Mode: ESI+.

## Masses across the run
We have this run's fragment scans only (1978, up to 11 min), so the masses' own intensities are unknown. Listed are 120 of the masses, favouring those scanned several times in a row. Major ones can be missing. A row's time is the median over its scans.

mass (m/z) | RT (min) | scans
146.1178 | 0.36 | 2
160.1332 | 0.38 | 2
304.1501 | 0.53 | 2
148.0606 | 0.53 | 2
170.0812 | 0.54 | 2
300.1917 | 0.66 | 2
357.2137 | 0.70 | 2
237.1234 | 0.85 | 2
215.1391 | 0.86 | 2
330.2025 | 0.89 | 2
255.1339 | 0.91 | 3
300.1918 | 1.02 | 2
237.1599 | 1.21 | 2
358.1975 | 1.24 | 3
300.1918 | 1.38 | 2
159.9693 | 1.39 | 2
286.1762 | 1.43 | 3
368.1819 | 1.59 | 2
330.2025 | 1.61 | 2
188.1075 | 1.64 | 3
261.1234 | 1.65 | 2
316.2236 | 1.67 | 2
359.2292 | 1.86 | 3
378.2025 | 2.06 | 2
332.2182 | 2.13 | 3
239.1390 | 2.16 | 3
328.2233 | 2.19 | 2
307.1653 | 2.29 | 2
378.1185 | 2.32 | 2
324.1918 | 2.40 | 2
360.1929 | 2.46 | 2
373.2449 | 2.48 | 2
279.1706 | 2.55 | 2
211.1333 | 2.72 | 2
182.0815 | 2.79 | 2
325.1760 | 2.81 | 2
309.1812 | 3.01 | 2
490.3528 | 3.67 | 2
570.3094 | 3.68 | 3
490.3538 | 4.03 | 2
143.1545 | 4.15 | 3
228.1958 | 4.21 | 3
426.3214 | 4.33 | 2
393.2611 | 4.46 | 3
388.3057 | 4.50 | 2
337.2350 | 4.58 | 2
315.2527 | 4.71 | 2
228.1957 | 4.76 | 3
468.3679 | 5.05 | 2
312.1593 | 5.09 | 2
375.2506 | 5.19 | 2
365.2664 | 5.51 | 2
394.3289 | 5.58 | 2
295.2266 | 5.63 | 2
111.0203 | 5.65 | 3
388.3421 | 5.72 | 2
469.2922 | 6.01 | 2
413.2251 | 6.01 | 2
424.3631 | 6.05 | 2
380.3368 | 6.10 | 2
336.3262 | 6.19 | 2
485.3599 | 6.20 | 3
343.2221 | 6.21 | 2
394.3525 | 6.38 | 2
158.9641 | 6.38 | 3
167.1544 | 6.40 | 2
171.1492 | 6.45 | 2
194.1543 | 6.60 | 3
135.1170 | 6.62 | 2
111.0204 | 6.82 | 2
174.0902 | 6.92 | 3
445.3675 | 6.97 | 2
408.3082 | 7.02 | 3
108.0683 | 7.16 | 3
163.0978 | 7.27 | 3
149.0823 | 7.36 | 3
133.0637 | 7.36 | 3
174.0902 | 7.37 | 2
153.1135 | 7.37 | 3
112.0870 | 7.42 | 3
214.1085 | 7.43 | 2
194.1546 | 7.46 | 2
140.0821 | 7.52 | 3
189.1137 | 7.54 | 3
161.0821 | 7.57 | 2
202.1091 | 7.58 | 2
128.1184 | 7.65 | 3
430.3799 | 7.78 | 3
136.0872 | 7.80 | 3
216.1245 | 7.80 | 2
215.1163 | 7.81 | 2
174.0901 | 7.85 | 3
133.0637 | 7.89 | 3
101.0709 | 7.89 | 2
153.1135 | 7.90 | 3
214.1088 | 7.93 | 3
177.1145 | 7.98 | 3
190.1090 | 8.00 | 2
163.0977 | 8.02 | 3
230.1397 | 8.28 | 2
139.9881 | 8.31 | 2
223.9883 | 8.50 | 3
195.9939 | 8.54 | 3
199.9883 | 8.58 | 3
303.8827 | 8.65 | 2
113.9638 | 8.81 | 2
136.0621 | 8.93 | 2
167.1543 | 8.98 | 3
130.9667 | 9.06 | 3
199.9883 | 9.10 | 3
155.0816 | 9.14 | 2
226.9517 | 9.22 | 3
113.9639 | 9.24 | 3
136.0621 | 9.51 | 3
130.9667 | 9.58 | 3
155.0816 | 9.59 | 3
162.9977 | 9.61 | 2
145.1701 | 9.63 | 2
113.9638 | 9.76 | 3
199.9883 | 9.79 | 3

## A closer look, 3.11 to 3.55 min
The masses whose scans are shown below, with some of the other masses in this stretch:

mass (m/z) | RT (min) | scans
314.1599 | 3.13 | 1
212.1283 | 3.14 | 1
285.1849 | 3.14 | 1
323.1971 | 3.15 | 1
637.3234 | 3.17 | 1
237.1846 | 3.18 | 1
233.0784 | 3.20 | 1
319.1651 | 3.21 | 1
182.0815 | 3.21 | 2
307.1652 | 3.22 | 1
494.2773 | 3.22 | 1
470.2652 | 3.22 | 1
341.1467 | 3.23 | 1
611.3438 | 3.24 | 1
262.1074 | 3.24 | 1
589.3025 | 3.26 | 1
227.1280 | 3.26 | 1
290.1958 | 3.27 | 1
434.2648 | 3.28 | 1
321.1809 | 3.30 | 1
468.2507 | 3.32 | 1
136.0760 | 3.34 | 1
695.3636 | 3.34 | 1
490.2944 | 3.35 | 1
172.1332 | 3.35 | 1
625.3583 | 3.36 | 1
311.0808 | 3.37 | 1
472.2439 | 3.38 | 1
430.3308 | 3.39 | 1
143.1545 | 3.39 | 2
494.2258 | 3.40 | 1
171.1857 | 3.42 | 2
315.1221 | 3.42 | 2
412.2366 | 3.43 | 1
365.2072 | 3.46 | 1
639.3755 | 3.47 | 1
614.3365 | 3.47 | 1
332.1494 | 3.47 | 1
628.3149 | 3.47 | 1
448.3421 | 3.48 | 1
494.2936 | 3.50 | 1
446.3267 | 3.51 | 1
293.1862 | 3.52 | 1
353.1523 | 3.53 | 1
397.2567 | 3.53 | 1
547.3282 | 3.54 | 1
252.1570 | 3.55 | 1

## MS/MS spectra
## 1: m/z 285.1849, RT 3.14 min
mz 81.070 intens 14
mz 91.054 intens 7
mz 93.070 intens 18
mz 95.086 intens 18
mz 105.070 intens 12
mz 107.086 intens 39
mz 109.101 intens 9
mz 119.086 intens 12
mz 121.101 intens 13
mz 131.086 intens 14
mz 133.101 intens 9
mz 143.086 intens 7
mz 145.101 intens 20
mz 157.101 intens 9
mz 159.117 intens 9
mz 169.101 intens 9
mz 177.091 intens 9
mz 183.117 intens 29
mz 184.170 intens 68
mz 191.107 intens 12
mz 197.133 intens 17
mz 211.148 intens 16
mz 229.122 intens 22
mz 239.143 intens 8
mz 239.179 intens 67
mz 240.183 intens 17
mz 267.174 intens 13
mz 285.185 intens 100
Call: Composition C19H25O2+; not identified further.
Peak formulas, by exact mass: m/z 81.070 C6H9+ | m/z 91.054 C7H7+ (loss of C12H18O2) | m/z 93.070 C7H9+ (loss of C12H16O2) | m/z 95.086 C7H11+ (loss of C12H14O2) | m/z 105.070 C8H9+ (loss of C11H16O2) | m/z 107.086 C8H11+ (loss of C11H14O2) | m/z 109.101 C8H13+ (loss of C11H12O2) | m/z 119.086 C9H11+ (loss of C10H14O2) | m/z 121.101 C9H13+ (loss of C10H12O2) | m/z 131.086 C10H11+ (loss of C9H14O2) | m/z 133.101 C10H13+ (loss of C9H12O2) | m/z 143.086 C11H11+ (loss of C8H14O2) | m/z 145.101 C11H13+ (loss of C8H12O2) | m/z 157.101 C12H13+ (loss of C7H12O2) | m/z 159.117 C12H15+ (loss of C7H10O2) | m/z 169.101 C13H13+ (loss of C6H12O2) | m/z 177.091 C11H13O2+ (loss of C8H12) | m/z 183.117 C14H15+ (loss of C5H10O2) | m/z 191.107 C12H15O2+ (loss of C7H10) | m/z 197.133 C15H17+ (loss of C4H8O2) | m/z 211.148 C16H19+ (loss of C3H6O2) | m/z 229.122 C15H17O2+ (loss of C4H8) | m/z 239.143 C17H19O+ (loss of C2H6O) | m/z 239.179 C18H23+ (loss of CH2O2) | m/z 267.174 C19H23O+ (loss of H2O) | m/z 285.185 C19H25O2+ (precursor)

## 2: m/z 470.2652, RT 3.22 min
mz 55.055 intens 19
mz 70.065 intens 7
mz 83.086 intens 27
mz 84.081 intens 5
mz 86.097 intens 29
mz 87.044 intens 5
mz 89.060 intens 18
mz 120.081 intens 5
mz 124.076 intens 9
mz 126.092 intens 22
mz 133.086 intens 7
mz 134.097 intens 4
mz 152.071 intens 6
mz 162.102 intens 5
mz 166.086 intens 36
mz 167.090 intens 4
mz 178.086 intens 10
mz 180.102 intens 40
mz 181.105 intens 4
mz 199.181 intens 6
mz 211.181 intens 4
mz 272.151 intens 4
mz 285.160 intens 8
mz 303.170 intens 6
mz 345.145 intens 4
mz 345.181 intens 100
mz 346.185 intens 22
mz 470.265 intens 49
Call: Composition C26H36N3O5+; not identified further. Possibly formed in the source.
Peak formulas, by exact mass: m/z 55.055 C4H7+ | m/z 70.065 C4H8N+ | m/z 83.086 C6H11+ | m/z 84.081 C5H10N+ | m/z 86.097 C5H12N+ | m/z 87.044 C4H7O2+ | m/z 120.081 C8H10N+ | m/z 124.076 C7H10NO+ | m/z 126.092 C7H12NO+ | m/z 152.071 C8H10NO2+ | m/z 162.102 C9H12N3+ | m/z 166.086 C9H12NO2+ | m/z 178.086 C10H12NO2+ | m/z 180.102 C10H14NO2+ | m/z 199.181 C11H23N2O+ | m/z 285.160 C17H21N2O2+ (loss of C9H15NO3) | m/z 303.170 C17H23N2O3+ (loss of C9H13NO2) | m/z 345.181 C19H25N2O4+ (loss of C7H11NO) | m/z 470.265 C26H36N3O5+ (precursor)

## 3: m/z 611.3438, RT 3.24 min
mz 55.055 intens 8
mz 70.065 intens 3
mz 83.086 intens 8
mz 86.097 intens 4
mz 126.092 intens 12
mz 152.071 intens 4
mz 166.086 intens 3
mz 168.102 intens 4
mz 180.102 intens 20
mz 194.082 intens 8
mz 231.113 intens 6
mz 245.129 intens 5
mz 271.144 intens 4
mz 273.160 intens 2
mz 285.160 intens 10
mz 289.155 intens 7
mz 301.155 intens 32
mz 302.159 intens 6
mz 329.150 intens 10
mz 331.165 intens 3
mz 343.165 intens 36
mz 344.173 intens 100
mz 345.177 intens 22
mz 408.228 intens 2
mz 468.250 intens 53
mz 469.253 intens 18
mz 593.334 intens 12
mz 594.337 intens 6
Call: Ion C33H47N4O7+, likely [M+H]+ of C33H46N4O7; structure open. Likely class: Tetrapyrroles and derivatives.
Peak formulas, by exact mass: m/z 55.055 C4H7+ | m/z 83.086 C6H11+ | m/z 86.097 C5H12N+ | m/z 126.092 C7H12NO+ | m/z 152.071 C8H10NO2+ | m/z 180.102 C10H14NO2+ | m/z 194.082 C10H12NO3+ | m/z 231.113 C13H15N2O2+ | m/z 245.129 C14H17N2O2+ | m/z 285.160 C17H21N2O2+ | m/z 289.155 C16H21N2O3+ | m/z 301.155 C17H21N2O3+ | m/z 329.150 C18H21N2O4+ | m/z 343.165 C19H23N2O4+ | m/z 344.173 C19H24N2O4+• | m/z 468.250 C26H34N3O5+ (loss of C7H13NO2) | m/z 593.334 C33H45N4O6+ (loss of H2O)

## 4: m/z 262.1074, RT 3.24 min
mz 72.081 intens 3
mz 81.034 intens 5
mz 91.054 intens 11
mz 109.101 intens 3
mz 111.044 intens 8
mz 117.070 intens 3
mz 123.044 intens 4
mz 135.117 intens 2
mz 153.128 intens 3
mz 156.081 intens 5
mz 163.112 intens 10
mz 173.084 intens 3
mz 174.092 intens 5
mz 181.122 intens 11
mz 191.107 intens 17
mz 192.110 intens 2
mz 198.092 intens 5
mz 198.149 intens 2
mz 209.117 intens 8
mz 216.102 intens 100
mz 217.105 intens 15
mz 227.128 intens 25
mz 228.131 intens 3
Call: Ion C14H16NO4+, likely [M+H]+ of C14H15NO4; structure open.
Peak formulas, by exact mass: m/z 81.034 C5H5O+ (loss of C9H11NO3) | m/z 91.054 C7H7+ (loss of C7H9NO4) | m/z 111.044 C6H7O2+ (loss of C8H9NO2) | m/z 156.081 C11H10N+ (loss of C3H6O4) | m/z 163.112 C11H15O+ (loss of C3HNO3) | m/z 174.092 C11H12NO+ (loss of C3H4O3) | m/z 191.107 C12H15O2+ (loss of C2HNO2) | m/z 198.092 C13H12NO+ (loss of CH2O2 + H2O) | m/z 216.102 C13H14NO2+ (loss of CH2O2)

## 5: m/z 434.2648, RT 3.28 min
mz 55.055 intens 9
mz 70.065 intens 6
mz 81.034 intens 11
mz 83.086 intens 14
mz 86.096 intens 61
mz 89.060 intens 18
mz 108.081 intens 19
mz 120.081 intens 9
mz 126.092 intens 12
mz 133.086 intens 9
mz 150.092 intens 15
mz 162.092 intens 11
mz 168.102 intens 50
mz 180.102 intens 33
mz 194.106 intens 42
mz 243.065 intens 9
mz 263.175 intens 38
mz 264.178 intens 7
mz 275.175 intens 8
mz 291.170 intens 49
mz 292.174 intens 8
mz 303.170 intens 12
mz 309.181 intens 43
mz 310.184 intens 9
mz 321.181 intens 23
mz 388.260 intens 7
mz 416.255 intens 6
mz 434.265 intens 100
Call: Composition C23H36N3O5+; not identified further.
Peak formulas, by exact mass: m/z 55.055 C4H7+ | m/z 70.065 C4H8N+ | m/z 81.034 C5H5O+ | m/z 83.086 C6H11+ | m/z 86.096 C5H12N+ | m/z 108.081 C7H10N+ | m/z 120.081 C8H10N+ | m/z 126.092 C7H12NO+ | m/z 150.092 C9H12NO+ | m/z 162.092 C10H12NO+ | m/z 168.102 C9H14NO2+ | m/z 180.102 C10H14NO2+ | m/z 194.106 C10H14N2O2+• | m/z 263.175 C15H23N2O2+ (loss of C8H13NO3) | m/z 275.175 C16H23N2O2+ (loss of C7H13NO3) | m/z 291.170 C16H23N2O3+ (loss of C7H13NO2) | m/z 303.170 C17H23N2O3+ (loss of C6H13NO2) | m/z 309.181 C16H25N2O4+ (loss of C7H11NO) | m/z 321.181 C17H25N2O4+ (loss of C6H11NO) | m/z 388.260 C22H34N3O3+ (loss of CH2O2) | m/z 416.255 C23H34N3O4+ (loss of H2O) | m/z 434.265 C23H36N3O5+ (precursor)

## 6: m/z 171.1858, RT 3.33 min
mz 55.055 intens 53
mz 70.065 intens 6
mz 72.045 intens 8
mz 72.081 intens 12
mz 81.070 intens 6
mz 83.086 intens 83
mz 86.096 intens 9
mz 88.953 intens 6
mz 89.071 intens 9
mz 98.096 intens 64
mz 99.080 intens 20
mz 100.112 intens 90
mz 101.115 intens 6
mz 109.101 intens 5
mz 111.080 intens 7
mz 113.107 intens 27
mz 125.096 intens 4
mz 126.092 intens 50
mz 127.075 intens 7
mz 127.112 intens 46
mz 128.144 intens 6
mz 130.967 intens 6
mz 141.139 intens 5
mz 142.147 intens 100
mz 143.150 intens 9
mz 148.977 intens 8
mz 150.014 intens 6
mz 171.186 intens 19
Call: Ion C10H23N2+, likely [M+H]+ of C10H22N2; structure open.
Peak formulas, by exact mass: m/z 55.055 C4H7+ (loss of C6H16N2) | m/z 70.065 C4H8N+ (loss of C6H15N) | m/z 72.081 C4H10N+ (loss of C6H13N) | m/z 81.070 C6H9+ | m/z 83.086 C6H11+ (loss of C4H12N2) | m/z 86.096 C5H12N+ (loss of C5H11N) | m/z 98.096 C6H12N+ (loss of C4H11N) | m/z 100.112 C6H14N+ (loss of C4H9N) | m/z 113.107 C6H13N2+ (loss of C4H10) | m/z 128.144 C8H18N+ (loss of C2H5N) | m/z 141.139 C8H17N2+ (loss of C2H6) | m/z 171.186 C10H23N2+ (precursor)

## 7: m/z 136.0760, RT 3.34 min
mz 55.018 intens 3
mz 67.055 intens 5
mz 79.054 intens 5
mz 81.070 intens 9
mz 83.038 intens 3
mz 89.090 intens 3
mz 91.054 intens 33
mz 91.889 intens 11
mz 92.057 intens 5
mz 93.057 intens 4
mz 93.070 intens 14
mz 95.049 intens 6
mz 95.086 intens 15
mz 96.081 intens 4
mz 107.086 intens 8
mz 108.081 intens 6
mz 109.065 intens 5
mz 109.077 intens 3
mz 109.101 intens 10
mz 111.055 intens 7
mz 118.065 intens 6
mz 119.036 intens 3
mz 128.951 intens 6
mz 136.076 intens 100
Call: Composition C8H10NO+; not identified further.
Peak formulas, by exact mass: m/z 55.018 C3H3O+ (loss of C5H7N) | m/z 67.055 C5H7+ (loss of C3H3NO) | m/z 79.054 C6H7+ (loss of C2H3NO) | m/z 81.070 C6H9+ (loss of C2HNO) | m/z 91.054 C7H7+ (loss of CH3NO) | m/z 93.070 C7H9+ (loss of HNCO) | m/z 95.049 C6H7O+ (loss of C2H3N) | m/z 108.081 C7H10N+ (loss of CO) | m/z 109.065 C7H9O+ (loss of HCN) | m/z 118.065 C8H8N+ (loss of H2O) | m/z 136.076 C8H10NO+ (precursor)

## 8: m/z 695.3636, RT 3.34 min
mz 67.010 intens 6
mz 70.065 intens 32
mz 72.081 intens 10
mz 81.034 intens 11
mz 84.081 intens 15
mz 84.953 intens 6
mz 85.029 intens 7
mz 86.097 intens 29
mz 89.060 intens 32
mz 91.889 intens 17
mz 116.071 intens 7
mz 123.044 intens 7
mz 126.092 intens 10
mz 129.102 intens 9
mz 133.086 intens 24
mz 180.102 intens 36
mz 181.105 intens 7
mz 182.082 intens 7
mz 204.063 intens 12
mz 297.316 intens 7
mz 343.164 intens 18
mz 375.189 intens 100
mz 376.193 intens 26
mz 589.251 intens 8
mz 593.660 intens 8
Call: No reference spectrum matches. Formula: undetermined. Small ions: 133.086 C6H13O3+, 129.102 C6H13N2O+, 126.092 C7H12NO+, 123.044 C7H7O2+, 116.071 C5H10NO2+, 89.060 C4H9O2+, 86.097 C5H12N+, 85.029 C4H5O2+, 84.081 C5H10N+, 81.034 C5H5O+, 72.081 C4H10N+, 70.065 C4H8N+.

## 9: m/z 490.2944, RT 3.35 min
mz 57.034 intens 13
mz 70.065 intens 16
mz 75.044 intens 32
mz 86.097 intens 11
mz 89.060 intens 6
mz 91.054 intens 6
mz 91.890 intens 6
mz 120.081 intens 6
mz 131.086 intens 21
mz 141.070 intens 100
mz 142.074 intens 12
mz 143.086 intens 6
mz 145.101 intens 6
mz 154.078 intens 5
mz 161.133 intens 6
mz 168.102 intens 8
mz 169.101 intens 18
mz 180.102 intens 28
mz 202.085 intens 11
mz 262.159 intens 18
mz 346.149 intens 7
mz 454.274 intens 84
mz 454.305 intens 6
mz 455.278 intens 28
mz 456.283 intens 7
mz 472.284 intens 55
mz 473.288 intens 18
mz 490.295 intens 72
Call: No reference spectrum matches. Formula: undetermined. Neutral losses: H2O to 472.284, 2 H2O to 454.274. Small ions: 169.101 C13H13+, 168.102 C9H14NO2+, 161.133 C12H17+, 145.101 C11H13+, 143.086 C11H11+, 141.070 C11H9+, 131.086 C10H11+, 120.081 C8H10N+, 91.054 C7H7+, 89.060 C4H9O2+, 86.097 C5H12N+, 75.044 C3H7O2+, 70.065 C4H8N+, 57.034 C3H5O+.

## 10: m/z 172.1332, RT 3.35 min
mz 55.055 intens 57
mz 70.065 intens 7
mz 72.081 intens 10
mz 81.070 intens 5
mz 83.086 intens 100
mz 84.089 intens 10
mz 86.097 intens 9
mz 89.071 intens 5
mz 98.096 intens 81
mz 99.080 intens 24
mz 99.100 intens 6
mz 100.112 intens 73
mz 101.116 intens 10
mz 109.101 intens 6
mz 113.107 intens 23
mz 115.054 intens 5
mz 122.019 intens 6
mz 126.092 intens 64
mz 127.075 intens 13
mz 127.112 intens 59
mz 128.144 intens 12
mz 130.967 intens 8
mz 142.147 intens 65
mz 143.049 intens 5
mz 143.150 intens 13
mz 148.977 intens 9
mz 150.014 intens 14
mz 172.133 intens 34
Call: Ion C9H18NO2+, likely [M+H]+ of C9H17NO2; structure open.
Peak formulas, by exact mass: m/z 55.055 C4H7+ (loss of C5H11NO2) | m/z 70.065 C4H8N+ (loss of C5H10O2) | m/z 72.081 C4H10N+ (loss of C5H8O2) | m/z 81.070 C6H9+ (loss of C3H9NO2) | m/z 83.086 C6H11+ (loss of C3H7NO2) | m/z 86.097 C5H12N+ (loss of C4H6O2) | m/z 98.096 C6H12N+ (loss of C3H6O2) | m/z 99.080 C6H11O+ (loss of C3H7NO) | m/z 100.112 C6H14N+ (loss of C3H4O2) | m/z 109.101 C8H13+ (loss of CH5NO2) | m/z 126.092 C7H12NO+ (loss of C2H6O) | m/z 127.075 C7H11O2+ (loss of C2H7N) | m/z 127.112 C8H15O+ (loss of CH3NO) | m/z 128.144 C8H18N+ (loss of CO2) | m/z 172.133 C9H18NO2+ (precursor)

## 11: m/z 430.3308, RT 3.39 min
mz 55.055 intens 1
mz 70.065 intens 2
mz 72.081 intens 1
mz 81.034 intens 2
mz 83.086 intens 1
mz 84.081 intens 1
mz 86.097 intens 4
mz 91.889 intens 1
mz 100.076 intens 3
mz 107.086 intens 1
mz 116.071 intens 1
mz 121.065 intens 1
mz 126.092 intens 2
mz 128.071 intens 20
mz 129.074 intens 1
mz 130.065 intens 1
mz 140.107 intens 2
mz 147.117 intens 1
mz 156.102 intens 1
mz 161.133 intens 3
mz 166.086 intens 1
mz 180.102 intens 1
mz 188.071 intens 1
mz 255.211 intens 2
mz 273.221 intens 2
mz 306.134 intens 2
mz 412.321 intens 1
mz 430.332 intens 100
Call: Composition C27H44NO3+; not identified further.
Peak formulas, by exact mass: m/z 70.065 C4H8N+ | m/z 72.081 C4H10N+ | m/z 81.034 C5H5O+ | m/z 83.086 C6H11+ | m/z 86.097 C5H12N+ | m/z 100.076 C5H10NO+ | m/z 116.071 C5H10NO2+ | m/z 121.065 C8H9O+ | m/z 126.092 C7H12NO+ | m/z 128.071 C6H10NO2+ | m/z 130.065 C9H8N+ | m/z 140.107 C8H14NO+ | m/z 147.117 C11H15+ | m/z 156.102 C8H14NO2+ | m/z 161.133 C12H17+ | m/z 180.102 C10H14NO2+ | m/z 255.211 C19H27+ (loss of C8H17NO3) | m/z 273.221 C19H29O+ (loss of C8H15NO2) | m/z 430.332 C27H44NO3+ (precursor)

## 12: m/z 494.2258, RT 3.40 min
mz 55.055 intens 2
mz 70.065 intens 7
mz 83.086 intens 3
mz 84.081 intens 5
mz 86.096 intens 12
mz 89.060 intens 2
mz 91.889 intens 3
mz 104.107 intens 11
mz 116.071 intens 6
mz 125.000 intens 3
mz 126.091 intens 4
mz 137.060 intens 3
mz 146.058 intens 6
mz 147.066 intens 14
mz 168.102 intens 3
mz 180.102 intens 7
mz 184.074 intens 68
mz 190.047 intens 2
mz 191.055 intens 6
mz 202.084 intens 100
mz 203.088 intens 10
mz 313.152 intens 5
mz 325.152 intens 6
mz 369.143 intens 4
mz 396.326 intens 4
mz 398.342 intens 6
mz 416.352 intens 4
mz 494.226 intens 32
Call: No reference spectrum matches. Candidate ion formulas, none certain: C25H33N3NaO6+, score 0.08. Small ions: 147.066 C6H11O4+, 116.071 C5H10NO2+, 104.107 C5H14NO+, 86.096 C5H12N+, 84.081 C5H10N+, 70.065 C4H8N+.

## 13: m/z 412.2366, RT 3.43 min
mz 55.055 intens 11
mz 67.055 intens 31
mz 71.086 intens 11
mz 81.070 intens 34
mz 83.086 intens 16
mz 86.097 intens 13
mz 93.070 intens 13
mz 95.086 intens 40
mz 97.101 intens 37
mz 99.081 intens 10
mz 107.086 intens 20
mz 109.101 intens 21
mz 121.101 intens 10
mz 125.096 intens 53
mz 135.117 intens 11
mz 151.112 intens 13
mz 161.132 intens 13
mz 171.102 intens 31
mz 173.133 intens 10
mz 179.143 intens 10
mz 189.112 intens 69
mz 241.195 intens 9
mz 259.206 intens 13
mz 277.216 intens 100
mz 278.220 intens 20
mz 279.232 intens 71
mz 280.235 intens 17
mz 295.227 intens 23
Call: Ion formula probably C18H38NO7S+.
Peak formulas, by exact mass: m/z 55.055 C4H7+ | m/z 67.055 C5H7+ | m/z 71.086 C5H11+ | m/z 81.070 C6H9+ | m/z 83.086 C6H11+ | m/z 93.070 C7H9+ | m/z 95.086 C7H11+ | m/z 97.101 C7H13+ | m/z 99.081 C6H11O+ | m/z 107.086 C8H11+ | m/z 109.101 C8H13+ | m/z 121.101 C9H13+ | m/z 125.096 C8H13O+ | m/z 135.117 C10H15+ | m/z 151.112 C10H15O+ | m/z 161.132 C12H17+ | m/z 171.102 C9H15O3+ | m/z 173.133 C13H17+ | m/z 179.143 C12H19O+ | m/z 189.112 C9H17O4+

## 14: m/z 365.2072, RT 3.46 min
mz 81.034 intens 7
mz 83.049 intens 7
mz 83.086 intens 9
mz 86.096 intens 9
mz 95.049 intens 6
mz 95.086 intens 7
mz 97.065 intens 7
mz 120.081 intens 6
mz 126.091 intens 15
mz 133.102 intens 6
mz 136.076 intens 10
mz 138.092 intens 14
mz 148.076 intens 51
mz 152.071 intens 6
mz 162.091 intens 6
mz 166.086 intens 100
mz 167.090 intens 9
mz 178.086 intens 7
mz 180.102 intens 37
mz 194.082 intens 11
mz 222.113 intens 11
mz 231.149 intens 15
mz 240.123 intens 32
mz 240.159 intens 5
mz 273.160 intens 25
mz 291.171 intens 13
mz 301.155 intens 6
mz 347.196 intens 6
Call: Ion C19H29N2O5+, likely [M+H]+ of C19H28N2O5; structure open.
Peak formulas, by exact mass: m/z 81.034 C5H5O+ | m/z 83.049 C5H7O+ | m/z 83.086 C6H11+ | m/z 86.096 C5H12N+ | m/z 95.049 C6H7O+ | m/z 95.086 C7H11+ | m/z 97.065 C6H9O+ | m/z 120.081 C8H10N+ | m/z 126.091 C7H12NO+ | m/z 133.102 C10H13+ | m/z 136.076 C8H10NO+ | m/z 138.092 C8H12NO+ | m/z 148.076 C9H10NO+ | m/z 152.071 C8H10NO2+ | m/z 162.091 C10H12NO+ | m/z 166.086 C9H12NO2+ (loss of C10H17NO3) | m/z 178.086 C10H12NO2+ (loss of C9H17NO3) | m/z 180.102 C10H14NO2+ (loss of C9H15NO3) | m/z 194.082 C10H12NO3+ (loss of C9H17NO2) | m/z 222.113 C12H16NO3+ (loss of C7H13NO2) | m/z 231.149 C14H19N2O+ (loss of C5H10O4) | m/z 240.123 C12H18NO4+ (loss of C7H11NO) | m/z 240.159 C13H22NO3+ (loss of C6H7NO2) | m/z 273.160 C16H21N2O2+ (loss of C3H8O3) | m/z 291.171 C16H23N2O3+ (loss of C3H6O2) | m/z 301.155 C17H21N2O3+ | m/z 347.196 C19H27N2O4+ (loss of H2O)

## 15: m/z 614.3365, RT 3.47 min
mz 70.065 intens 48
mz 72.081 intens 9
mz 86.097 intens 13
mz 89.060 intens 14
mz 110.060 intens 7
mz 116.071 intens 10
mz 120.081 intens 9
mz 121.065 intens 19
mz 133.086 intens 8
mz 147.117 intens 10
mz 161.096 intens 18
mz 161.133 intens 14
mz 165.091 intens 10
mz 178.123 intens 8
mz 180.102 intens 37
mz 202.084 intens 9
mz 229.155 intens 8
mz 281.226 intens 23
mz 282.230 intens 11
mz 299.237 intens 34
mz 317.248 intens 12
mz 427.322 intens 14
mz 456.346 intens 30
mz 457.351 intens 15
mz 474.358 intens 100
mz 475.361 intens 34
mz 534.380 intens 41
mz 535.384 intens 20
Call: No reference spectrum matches. Candidate ion formulas, none certain: C31H52NO9S+, score 0.09. Neutral losses: SO3 to 534.380. Small ions: 161.133 C12H17+, 147.117 C11H15+, 133.086 C6H13O3+, 121.065 C8H9O+, 120.081 C8H10N+, 116.071 C5H10NO2+, 110.060 C6H8NO+, 89.060 C4H9O2+, 86.097 C5H12N+, 72.081 C4H10N+, 70.065 C4H8N+.

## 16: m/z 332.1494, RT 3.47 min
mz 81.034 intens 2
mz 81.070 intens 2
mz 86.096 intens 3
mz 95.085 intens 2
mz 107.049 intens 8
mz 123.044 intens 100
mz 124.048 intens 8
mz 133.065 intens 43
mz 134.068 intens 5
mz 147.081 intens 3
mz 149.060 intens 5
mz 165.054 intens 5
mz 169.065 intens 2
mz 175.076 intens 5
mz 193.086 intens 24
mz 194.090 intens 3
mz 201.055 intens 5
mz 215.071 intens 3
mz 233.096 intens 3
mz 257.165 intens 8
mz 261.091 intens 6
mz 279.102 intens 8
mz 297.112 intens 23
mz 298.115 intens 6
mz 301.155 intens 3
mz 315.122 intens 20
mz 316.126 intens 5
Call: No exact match. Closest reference: Enterolactone, O=C1OCC(Cc2cccc(O)c2)C1Cc1cccc(O)c1 ([M+NH4]+ 316.1543), shifted by +15.9949 (+O). That gives C18H18O5 ([M+NH4]+). The link is tentative.
Peak formulas, by exact mass: m/z 107.049 C7H7O+ | m/z 123.044 C7H7O2+ | m/z 133.065 C9H9O+ (loss of C9H13NO4) | m/z 147.081 C10H11O+ (loss of C8H11NO4) | m/z 149.060 C9H9O2+ (loss of C9H13NO3) | m/z 165.054 C9H9O3+ (loss of C9H13NO2) | m/z 175.076 C11H11O2+ (loss of C7H11NO3) | m/z 233.096 C17H13O+ | m/z 261.091 C18H13O2+ | m/z 279.102 C18H15O3+ (loss of 2 H2O + NH3) | m/z 297.112 C18H17O4+ (loss of H2O + NH3) | m/z 315.122 C18H19O5+ (loss of NH3)

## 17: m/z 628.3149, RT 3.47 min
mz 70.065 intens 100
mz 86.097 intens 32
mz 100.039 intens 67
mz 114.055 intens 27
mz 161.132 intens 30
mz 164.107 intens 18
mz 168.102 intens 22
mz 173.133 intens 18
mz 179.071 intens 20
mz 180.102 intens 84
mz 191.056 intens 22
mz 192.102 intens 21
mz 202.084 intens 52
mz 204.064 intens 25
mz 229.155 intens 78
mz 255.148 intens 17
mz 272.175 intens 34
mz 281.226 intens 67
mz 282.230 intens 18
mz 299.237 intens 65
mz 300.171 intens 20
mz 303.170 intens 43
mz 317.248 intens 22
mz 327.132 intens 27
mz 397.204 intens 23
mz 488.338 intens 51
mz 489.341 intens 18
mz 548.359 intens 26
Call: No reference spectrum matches. Formula: undetermined. Neutral losses: SO3 to 548.359. Small ions: 173.133 C13H17+, 164.107 C10H14NO+, 161.132 C12H17+, 114.055 C5H8NO2+, 100.039 C4H6NO2+, 86.097 C5H12N+, 70.065 C4H8N+.

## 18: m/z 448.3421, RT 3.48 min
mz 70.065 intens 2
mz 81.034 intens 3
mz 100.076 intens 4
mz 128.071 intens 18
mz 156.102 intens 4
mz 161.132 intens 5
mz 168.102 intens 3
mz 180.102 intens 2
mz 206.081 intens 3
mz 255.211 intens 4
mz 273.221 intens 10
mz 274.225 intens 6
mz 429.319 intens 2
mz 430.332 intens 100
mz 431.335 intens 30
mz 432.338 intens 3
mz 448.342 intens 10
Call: Composition C27H46NO4+; not identified further. Likely class: Steroids and steroid derivatives.
Peak formulas, by exact mass: m/z 128.071 C6H10NO2+ | m/z 161.132 C12H17+ | m/z 273.221 C19H29O+ (loss of C8H17NO3) | m/z 430.332 C27H44NO3+ (loss of H2O) | m/z 448.342 C27H46NO4+ (precursor)

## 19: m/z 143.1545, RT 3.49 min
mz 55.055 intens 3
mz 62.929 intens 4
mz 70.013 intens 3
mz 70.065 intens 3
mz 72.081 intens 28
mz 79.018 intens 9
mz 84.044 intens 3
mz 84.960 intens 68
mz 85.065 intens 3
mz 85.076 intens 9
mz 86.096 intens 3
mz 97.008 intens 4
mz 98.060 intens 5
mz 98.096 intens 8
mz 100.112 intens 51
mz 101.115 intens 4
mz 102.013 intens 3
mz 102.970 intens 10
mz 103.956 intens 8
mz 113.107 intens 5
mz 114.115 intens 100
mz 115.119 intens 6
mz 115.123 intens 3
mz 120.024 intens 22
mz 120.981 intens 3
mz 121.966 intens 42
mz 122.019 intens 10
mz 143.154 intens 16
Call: Ion C8H19N2+, likely [M+H]+ of C8H18N2; structure open.
Peak formulas, by exact mass: m/z 72.081 C4H10N+ (loss of C4H9N) | m/z 85.076 C4H9N2+ (loss of C4H10) | m/z 98.096 C6H12N+ (loss of C2H7N) | m/z 100.112 C6H14N+ (loss of C2H5N) | m/z 113.107 C6H13N2+ (loss of C2H6) | m/z 143.154 C8H19N2+ (precursor)

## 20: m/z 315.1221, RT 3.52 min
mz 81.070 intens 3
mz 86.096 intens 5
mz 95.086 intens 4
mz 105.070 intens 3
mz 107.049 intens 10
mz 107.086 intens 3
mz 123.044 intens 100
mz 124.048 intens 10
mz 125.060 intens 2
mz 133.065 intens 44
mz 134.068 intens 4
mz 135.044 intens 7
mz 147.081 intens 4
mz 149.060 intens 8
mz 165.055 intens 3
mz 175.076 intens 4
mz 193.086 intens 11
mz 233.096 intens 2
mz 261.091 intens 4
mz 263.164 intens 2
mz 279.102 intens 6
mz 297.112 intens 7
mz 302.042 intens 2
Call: Elutes with scan 16, and the two masses fit one molecule, C18H18O5, as [M+NH4]+ there and [M+H]+ here. The ion is then C18H19O5+.
Peak formulas, by exact mass: m/z 95.086 C7H11+ | m/z 107.049 C7H7O+ | m/z 123.044 C7H7O2+ (loss of C11H12O3) | m/z 133.065 C9H9O+ (loss of C9H10O4) | m/z 135.044 C8H7O2+ (loss of C10H12O3) | m/z 149.060 C9H9O2+ (loss of C9H10O3) | m/z 175.076 C11H11O2+ (loss of C7H8O3) | m/z 193.086 C11H13O3+ (loss of C7H6O2) | m/z 279.102 C18H15O3+ (loss of 2 H2O) | m/z 297.112 C18H17O4+ (loss of H2O)

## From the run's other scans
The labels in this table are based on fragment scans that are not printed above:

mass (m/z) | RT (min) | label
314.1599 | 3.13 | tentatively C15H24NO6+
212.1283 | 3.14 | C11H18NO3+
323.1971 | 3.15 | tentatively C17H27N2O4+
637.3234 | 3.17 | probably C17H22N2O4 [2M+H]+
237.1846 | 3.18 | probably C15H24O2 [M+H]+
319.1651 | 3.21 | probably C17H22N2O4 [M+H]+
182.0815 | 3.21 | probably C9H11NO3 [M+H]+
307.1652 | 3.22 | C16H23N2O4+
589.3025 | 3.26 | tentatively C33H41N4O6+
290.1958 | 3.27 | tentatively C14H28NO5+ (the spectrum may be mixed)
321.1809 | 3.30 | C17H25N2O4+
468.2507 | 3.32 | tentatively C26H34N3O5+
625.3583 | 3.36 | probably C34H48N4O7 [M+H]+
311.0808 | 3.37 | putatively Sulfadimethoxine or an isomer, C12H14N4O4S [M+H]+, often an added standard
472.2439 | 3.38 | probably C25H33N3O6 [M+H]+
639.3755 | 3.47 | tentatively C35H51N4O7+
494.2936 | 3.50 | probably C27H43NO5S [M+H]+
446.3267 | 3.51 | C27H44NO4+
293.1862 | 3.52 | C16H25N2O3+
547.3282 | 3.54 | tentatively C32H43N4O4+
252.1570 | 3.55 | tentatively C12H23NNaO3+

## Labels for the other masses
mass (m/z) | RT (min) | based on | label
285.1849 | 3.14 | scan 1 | C19H25O2+
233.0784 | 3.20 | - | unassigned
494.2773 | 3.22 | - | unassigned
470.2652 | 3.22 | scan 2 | probably C26H36N3O5+
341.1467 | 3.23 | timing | probably [M+Na]+ of the molecule that gives 319.1651 (C17H22N2O4)
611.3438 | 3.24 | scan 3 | probably C33H46N4O7 [M+H]+
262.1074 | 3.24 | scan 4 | probably C14H15NO4 [M+H]+
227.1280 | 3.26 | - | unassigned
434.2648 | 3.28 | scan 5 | C23H36N3O5+
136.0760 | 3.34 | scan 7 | C8H10NO+
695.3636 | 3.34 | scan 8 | unassigned
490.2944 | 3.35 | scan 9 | unassigned
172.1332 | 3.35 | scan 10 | probably C9H17NO2 [M+H]+
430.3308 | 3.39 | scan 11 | C27H44NO3+
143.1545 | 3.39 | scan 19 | probably C8H18N2 [M+H]+
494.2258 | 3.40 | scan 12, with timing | probably [M+Na]+ of the molecule that gives 472.2439 (C25H33N3O6)
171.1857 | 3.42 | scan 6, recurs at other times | probably C10H22N2 [M+H]+ (perhaps background, or a peak's tail)
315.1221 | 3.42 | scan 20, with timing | probably [M+H]+ of the molecule that gives 332.1494 (C18H18O5)
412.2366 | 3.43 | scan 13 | tentatively C18H38NO7S+
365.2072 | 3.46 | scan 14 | probably C19H28N2O5 [M+H]+
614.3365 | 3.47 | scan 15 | unassigned
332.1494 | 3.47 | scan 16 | probably C18H18O5 [M+NH4]+
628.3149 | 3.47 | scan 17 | unassigned
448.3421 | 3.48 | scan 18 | C27H46NO4+
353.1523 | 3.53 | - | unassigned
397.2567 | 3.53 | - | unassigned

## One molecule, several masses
- At 3.21 min, 2 masses probably come from one molecule, C17H22N2O4: 319.1651 [M+H]+ and 341.1467 [M+Na]+.
- At 3.38 min, 2 masses probably come from one molecule, C25H33N3O6: 472.2439 [M+H]+ and 494.2258 [M+Na]+.
- At 3.47 min, 2 masses probably come from one molecule, C18H18O5: 332.1494 [M+NH4]+ and 315.1221 [M+H]+.